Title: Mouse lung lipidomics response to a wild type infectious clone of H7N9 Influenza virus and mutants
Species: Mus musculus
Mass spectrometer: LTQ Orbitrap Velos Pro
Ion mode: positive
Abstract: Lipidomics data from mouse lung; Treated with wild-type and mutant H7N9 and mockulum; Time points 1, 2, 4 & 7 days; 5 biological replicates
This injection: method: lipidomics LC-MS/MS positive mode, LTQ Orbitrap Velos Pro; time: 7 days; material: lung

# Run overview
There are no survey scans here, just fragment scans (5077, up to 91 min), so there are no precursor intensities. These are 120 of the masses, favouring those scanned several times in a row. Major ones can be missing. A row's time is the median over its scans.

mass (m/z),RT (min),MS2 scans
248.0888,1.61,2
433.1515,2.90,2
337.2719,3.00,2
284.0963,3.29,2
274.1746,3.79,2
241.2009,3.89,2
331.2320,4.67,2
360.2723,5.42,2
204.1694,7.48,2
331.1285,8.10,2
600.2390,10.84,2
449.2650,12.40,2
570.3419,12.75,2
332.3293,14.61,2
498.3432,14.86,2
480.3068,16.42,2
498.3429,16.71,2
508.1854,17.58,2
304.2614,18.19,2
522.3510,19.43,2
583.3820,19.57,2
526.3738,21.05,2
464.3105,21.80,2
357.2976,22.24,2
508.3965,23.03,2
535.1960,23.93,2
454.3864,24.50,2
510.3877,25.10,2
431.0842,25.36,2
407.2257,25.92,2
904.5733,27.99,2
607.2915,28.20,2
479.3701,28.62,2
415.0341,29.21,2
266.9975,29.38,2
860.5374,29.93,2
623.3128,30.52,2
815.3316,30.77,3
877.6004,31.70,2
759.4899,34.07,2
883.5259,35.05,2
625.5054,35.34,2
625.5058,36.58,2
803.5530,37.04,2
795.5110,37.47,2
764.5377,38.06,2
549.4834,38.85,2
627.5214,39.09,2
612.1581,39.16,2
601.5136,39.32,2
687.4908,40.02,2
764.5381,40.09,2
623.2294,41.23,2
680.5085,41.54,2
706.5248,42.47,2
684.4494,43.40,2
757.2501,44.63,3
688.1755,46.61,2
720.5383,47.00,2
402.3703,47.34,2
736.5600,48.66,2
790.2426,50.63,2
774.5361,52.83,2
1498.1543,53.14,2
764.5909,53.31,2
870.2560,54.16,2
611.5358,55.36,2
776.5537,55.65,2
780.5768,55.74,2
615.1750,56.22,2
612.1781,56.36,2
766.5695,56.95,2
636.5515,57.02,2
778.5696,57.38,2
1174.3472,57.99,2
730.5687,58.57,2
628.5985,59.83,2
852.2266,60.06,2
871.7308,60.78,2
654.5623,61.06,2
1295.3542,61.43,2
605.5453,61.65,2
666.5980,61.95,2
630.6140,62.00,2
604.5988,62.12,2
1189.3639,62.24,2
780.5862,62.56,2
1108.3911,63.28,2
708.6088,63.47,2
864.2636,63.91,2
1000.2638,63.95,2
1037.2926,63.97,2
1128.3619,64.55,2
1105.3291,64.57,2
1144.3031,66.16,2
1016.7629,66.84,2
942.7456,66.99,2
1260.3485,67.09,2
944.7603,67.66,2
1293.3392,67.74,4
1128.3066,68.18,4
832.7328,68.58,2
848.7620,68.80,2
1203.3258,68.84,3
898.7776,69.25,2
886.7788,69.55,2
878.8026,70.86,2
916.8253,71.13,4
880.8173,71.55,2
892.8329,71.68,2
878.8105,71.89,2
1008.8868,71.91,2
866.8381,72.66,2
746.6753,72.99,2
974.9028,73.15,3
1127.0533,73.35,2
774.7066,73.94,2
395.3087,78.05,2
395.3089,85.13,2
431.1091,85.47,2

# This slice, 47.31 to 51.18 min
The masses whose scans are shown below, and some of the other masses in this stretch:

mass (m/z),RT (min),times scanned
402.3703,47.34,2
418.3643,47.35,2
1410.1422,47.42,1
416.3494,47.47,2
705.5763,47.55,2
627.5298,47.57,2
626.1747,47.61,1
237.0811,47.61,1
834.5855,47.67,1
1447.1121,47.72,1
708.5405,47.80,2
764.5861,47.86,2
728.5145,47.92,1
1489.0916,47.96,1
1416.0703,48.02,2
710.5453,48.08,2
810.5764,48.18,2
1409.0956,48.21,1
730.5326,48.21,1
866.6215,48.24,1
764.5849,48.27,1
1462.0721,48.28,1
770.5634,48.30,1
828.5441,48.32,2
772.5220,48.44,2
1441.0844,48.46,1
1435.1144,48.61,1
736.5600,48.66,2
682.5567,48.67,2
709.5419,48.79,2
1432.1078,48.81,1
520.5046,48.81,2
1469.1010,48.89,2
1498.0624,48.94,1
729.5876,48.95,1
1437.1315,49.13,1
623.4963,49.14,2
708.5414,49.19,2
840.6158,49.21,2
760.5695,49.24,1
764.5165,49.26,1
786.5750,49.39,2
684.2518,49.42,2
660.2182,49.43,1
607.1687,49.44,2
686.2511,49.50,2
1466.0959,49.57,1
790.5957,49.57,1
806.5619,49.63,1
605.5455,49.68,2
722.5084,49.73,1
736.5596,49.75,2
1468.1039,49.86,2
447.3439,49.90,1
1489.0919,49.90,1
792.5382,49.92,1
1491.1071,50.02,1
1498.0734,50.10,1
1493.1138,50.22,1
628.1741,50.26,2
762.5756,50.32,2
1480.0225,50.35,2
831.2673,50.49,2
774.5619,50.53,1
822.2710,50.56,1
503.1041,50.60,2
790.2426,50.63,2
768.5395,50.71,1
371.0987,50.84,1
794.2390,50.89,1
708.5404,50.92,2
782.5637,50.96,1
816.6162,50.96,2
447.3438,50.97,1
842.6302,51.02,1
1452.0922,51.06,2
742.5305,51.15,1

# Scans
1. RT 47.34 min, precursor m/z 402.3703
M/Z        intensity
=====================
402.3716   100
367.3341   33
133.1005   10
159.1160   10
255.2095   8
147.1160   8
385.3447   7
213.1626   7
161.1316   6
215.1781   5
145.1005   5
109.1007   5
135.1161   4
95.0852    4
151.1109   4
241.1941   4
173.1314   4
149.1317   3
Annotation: Composition C27H48NO+; not identified further.
Assigned peaks: 402.3716: C27H48NO+ (precursor) | 385.3447: C27H45O+ (NH3 lost) | 367.3341: C27H43+ (H2O + NH3 lost) | 215.1781: C16H23+ | 213.1626: C16H21+ | 173.1314: C13H17+ | 161.1316: C12H17+ | 159.1160: C12H15+ | 151.1109: C10H15O+ | 149.1317: C11H17+ | 147.1160: C11H15+ | 145.1005: C11H13+ | 135.1161: C10H15+ | 133.1005: C10H13+ | 109.1007: C8H13+ | 95.0852: C7H11+

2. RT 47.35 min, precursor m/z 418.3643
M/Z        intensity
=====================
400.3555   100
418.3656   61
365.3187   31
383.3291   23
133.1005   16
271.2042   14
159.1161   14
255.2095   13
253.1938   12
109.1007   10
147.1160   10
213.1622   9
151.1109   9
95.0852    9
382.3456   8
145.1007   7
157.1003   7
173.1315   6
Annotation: Composition C27H48NO2+; not identified further.
Assigned peaks: 418.3656: C27H48NO2+ (precursor) | 400.3555: C27H46NO+ (H2O lost) | 383.3291: C27H43O+ (H2O + NH3 lost) | 382.3456: C27H44N+ (2 H2O lost) | 365.3187: C27H41+ (2 H2O + NH3 lost) | 213.1622: C16H21+ | 173.1315: C13H17+ | 159.1161: C12H15+ | 157.1003: C12H13+ | 151.1109: C10H15O+ | 147.1160: C11H15+ | 145.1007: C11H13+ | 133.1005: C10H13+ | 109.1007: C8H13+ | 95.0852: C7H11+

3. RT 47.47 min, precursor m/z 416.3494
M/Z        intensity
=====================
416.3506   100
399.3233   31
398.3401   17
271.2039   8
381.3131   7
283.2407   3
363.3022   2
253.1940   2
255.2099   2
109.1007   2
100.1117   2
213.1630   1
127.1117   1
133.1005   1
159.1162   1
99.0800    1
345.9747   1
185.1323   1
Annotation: Composition C27H46NO2+; not identified further.
Assigned peaks: 416.3506: C27H46NO2+ (precursor) | 399.3233: C27H43O2+ (NH3 lost) | 398.3401: C27H44NO+ (H2O lost) | 381.3131: C27H41O+ (H2O + NH3 lost) | 363.3022: C27H39+ (2 H2O + NH3 lost) | 283.2407: C21H31+ | 271.2039: C19H27O+ | 255.2099: C19H27+ | 213.1630: C16H21+ | 109.1007: C8H13+ | 100.1117: C6H14N+
Possible structures for C27H45NO2 [M+H]+ (probability): 33% CC(CN)CCC1OC2CC3C4CCC5CC(=O)CCC5(C)C4CCC3(C)C2C1C | 12% CC(CN)CCC(=O)C(C)C1CCC2C3CC=C4CC(O)CCC4(C)C3CCC12C | 5% CC(CO)CCC1OC2CC3C4CC=C5CC(N)CCC5(C)C4CCC3(C)C2C1C | 50% other

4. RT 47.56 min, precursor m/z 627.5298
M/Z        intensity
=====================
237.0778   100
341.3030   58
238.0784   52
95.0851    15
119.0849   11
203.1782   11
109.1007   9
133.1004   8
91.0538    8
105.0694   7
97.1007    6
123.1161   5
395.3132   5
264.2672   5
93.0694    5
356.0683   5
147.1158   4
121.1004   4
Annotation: Low-mass fragments fit 133.1004 C10H13+, 123.1161 C9H15+, 119.0849 C9H11+, 109.1007 C8H13+, 105.0694 C8H9+, 97.1007 C7H13+, 95.0851 C7H11+, 91.0538 C7H7+.

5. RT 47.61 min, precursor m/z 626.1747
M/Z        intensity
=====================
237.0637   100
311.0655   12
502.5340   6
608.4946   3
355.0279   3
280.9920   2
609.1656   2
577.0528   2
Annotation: Unknown.

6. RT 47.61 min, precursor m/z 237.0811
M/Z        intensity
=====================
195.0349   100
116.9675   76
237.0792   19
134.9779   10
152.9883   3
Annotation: Likely inorganic or metal-containing ion.

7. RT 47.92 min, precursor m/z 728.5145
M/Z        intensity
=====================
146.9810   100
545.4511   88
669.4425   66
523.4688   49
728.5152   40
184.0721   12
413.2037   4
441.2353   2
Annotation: Likely formula C38H76NO8P ([M+Na]+, ion C38H76NNaO8P+).
Assigned peaks: 728.5152: C38H76NNaO8P+ (precursor) | 669.4425: C35H67NaO8P+ (C3H9N lost) | 146.9810: C2H5NaO4P+

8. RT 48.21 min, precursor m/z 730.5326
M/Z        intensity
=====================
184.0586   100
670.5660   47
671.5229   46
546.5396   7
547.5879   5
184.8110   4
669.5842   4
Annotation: Best ion formula, uncertain: C40H77NO8P+. A better scan would help confirm this.
Assigned peaks: 184.0586: C8H10NO4+

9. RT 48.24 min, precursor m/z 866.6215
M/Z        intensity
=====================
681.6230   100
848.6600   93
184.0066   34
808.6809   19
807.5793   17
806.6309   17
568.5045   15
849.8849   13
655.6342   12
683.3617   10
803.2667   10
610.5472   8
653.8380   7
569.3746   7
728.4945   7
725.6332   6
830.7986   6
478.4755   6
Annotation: Best ion formula, uncertain: C49H89NO9P+.
Assigned peaks: 655.6342: C45H83O2+ | 568.5045: C38H66NO2+

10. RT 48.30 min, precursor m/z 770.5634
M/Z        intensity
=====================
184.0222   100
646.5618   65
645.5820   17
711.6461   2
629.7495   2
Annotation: Best ion formula, uncertain: C43H81NO8P+. A better scan would help confirm this.
Assigned peaks: 184.0222: C7H6NO5+

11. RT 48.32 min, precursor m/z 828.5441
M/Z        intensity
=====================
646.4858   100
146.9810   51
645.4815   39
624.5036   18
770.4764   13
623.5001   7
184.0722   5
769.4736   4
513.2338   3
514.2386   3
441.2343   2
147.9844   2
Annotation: Composition C46H80NNaO8P+; not identified further.
Assigned peaks: 769.4736: C43H71NaO8P+ (C3H9N lost) | 624.5036: C35H72NNaO4P+ | 146.9810: C2H5NaO4P+

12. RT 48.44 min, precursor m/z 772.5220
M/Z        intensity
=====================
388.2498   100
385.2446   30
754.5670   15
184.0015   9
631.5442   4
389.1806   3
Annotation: Composition C45H75NO7P+; not identified further. A better scan would help confirm this.
Assigned peaks: 631.5442: C44H71O2+

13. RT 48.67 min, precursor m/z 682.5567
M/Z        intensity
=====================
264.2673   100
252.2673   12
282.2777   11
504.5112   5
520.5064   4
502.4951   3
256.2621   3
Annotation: Likely formula C40H77NO8 ([M+H-H2O]+, ion C40H76NO7+).
Assigned peaks: 504.5112: C34H66NO+ | 282.2777: C18H36NO+ | 264.2673: C18H34N+ | 252.2673: C17H34N+

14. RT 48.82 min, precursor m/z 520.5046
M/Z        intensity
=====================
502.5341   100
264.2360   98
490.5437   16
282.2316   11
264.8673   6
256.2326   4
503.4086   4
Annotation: Composition C34H66NO2+; not identified further. A better scan would help confirm this. Much of the strong signal is not assigned to this ion.

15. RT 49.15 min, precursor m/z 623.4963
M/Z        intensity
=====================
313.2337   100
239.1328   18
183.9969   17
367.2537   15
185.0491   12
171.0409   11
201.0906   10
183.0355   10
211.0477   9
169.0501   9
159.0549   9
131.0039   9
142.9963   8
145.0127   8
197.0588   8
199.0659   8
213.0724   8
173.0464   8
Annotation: Composition C41H67O4+; not identified further. A better scan would help confirm this. Much of the strong signal is not assigned to this ion.

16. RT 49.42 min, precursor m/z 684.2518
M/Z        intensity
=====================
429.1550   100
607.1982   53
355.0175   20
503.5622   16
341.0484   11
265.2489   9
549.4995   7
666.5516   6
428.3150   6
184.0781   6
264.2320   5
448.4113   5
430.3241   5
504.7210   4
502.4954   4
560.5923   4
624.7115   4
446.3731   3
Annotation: Likely siloxane background ion. A better scan would help confirm this.

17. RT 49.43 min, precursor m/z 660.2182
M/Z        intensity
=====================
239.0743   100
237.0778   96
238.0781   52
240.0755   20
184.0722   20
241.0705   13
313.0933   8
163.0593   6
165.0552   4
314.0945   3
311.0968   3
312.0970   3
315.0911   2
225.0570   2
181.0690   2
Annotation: Candidate ion formulas, none certain: C31H38N3O11S+, score 0.11. Low-mass fragments fit 163.0593 C6H11O5+.

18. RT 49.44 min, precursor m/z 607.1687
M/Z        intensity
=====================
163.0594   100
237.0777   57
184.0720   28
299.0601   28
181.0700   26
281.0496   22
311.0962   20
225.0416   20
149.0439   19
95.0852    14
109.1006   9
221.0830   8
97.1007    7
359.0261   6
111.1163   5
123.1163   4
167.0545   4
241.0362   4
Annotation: Low-mass fragments fit 163.0594 C6H11O5+, 109.1006 C8H13+, 97.1007 C7H13+, 95.0852 C7H11+. Commonly read as 163.0594 (hexose oxonium), though other structures fit.

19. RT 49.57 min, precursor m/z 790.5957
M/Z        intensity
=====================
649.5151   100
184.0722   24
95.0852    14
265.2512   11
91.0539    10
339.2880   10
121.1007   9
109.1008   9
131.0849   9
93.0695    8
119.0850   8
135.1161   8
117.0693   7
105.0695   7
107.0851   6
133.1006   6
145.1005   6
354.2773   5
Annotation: Low-mass fragments fit 145.1005 C11H13+, 135.1161 C10H15+, 133.1006 C10H13+, 131.0849 C10H11+, 121.1007 C9H13+, 119.0850 C9H11+, 117.0693 C9H9+, 109.1008 C8H13+, 107.0851 C8H11+, 105.0695 C8H9+, 95.0852 C7H11+, 93.0695 C7H9+, 91.0539 C7H7+.

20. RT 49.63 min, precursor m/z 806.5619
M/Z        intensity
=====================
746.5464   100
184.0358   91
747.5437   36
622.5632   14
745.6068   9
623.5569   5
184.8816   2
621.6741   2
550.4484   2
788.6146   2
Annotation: Likely formula C46H80NO8P ([M+H]+, ion C46H81NO8P+). Class: Glycerophospholipids.
Assigned peaks: 746.5464: C44H77NO6P+ (C2H4O2 lost) | 623.5569: C39H75O5+ | 184.0358: C4H11NO5P+

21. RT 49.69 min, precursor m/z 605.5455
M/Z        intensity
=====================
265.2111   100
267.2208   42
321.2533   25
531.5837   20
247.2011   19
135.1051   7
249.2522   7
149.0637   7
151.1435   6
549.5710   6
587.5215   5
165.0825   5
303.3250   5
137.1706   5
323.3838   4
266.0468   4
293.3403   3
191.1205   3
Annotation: Composition C39H73O4+; not identified further. A better scan would help confirm this.

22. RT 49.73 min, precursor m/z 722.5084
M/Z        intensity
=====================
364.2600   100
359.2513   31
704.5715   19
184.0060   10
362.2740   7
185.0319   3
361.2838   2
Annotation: Best ion formula, uncertain: C41H73NO7P+. A better scan would help confirm this.

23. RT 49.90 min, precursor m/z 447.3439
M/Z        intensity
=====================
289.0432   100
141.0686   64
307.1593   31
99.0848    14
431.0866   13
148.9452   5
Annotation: Best ion formula, uncertain: C28H47O4+. A better scan would help confirm this. Much of the strong signal is not assigned to this ion.

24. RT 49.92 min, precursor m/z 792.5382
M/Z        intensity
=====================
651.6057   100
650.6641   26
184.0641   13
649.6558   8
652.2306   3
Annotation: Best ion formula, uncertain: C45H77NO8P+. The selected precursor is its M+2 isotope peak.

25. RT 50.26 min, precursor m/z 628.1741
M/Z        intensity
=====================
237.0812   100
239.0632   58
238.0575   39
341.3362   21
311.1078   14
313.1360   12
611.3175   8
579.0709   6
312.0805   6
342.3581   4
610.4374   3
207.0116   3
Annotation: Not annotated.

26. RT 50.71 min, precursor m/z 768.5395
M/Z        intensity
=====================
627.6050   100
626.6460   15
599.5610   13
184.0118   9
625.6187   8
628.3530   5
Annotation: Best ion formula, uncertain: C43H77NO8P+. The selected precursor is its M+2 isotope peak.

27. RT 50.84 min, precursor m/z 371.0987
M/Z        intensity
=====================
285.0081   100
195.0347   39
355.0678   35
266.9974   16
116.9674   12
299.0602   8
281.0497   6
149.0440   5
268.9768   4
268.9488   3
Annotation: Likely siloxane background ion.

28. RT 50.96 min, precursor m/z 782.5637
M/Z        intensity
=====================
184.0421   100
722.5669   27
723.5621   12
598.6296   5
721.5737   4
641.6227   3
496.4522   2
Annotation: Composition C44H81NO8P+; not identified further.
Assigned peaks: 723.5621: C43H80O6P+ (CHNO2 lost)

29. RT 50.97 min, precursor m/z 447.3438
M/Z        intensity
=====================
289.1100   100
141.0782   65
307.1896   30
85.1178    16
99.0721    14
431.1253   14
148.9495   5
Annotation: Likely formula C28H46O4 ([M+H]+, ion C28H47O4+). Much of the strong signal is not assigned to this ion.

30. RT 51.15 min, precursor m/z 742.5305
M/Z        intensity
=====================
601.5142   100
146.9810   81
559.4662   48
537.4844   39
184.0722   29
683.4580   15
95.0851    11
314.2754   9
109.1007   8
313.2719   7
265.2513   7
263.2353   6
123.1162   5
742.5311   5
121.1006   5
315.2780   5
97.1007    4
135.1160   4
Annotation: Best ion formula, uncertain: C41H77NO8P+. A better scan would help confirm this.
Assigned peaks: 742.5311: C41H77NO8P+ (precursor) | 683.4580: C38H68O8P+ (C3H9N lost) | 601.5142: C39H69O4+ | 537.4844: C34H65O4+ | 313.2719: C19H37O3+ | 265.2513: C18H33O+ | 263.2353: C18H31O+ | 184.0722: C5H15NO4P+ | 123.1162: C9H15+ | 121.1006: C9H13+ | 109.1007: C8H13+ | 95.0851: C7H11+

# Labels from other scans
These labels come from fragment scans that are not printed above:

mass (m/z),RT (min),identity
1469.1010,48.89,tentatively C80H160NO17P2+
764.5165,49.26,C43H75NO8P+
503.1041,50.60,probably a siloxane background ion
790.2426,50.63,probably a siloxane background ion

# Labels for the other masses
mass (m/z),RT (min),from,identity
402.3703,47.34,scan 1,C27H48NO+
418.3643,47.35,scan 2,C27H48NO2+
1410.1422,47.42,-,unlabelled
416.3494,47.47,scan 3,C27H46NO2+
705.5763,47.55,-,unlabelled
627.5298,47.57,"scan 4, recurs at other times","unlabelled (perhaps background, or a peak's tail)"
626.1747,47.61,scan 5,unlabelled
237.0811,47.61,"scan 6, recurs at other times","probably an inorganic or metal-containing ion (perhaps background, or a peak's tail)"
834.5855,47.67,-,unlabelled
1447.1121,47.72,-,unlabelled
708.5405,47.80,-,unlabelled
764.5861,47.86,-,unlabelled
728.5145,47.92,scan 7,probably C38H76NO8P [M+Na]+
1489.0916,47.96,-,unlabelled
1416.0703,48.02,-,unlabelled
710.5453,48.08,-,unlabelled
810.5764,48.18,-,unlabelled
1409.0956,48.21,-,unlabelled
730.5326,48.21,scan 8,tentatively C40H77NO8P+
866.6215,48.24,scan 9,tentatively C49H89NO9P+
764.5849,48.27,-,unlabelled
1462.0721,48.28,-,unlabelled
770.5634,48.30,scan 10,tentatively C43H81NO8P+
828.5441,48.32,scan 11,C46H80NNaO8P+
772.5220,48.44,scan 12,probably C45H75NO7P+
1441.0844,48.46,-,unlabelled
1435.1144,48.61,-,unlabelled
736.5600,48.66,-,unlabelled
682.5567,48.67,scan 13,probably C40H77NO8 [M+H-H2O]+
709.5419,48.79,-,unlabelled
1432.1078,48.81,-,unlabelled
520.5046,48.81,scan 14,probably C34H66NO2+ (the spectrum may be mixed)
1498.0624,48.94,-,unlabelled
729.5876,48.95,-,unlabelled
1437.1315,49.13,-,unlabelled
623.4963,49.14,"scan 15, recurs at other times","probably C41H67O4+ (the spectrum may be mixed) (perhaps background, or a peak's tail)"
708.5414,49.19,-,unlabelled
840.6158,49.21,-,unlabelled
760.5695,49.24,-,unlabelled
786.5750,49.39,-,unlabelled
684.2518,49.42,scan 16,probably a siloxane background ion
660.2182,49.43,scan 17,unlabelled
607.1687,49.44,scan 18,unlabelled
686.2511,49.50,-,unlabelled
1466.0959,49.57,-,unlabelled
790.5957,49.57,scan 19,unlabelled
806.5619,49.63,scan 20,probably C46H80NO8P [M+H]+
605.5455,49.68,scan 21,probably C39H73O4+
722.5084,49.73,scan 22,tentatively C41H73NO7P+
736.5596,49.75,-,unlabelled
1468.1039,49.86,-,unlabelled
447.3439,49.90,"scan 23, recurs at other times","tentatively C28H47O4+ (the spectrum may be mixed) (perhaps background, or a peak's tail)"
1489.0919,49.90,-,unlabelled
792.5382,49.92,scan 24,perhaps an isotope peak of C45H77NO8P+
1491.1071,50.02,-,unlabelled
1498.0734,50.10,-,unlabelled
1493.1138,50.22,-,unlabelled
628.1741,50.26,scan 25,unlabelled
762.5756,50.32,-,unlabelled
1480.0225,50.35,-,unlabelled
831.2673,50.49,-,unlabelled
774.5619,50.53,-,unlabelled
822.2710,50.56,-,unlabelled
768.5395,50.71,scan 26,perhaps an isotope peak of C43H77NO8P+
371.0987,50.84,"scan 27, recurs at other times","probably a siloxane background ion (perhaps background, or a peak's tail)"
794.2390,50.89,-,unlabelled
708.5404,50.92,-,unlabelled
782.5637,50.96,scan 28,C44H81NO8P+
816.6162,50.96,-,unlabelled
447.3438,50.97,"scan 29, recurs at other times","probably C28H46O4 [M+H]+ (the spectrum may be mixed) (perhaps background, or a peak's tail)"
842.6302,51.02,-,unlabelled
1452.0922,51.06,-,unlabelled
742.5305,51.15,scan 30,tentatively C41H77NO8P+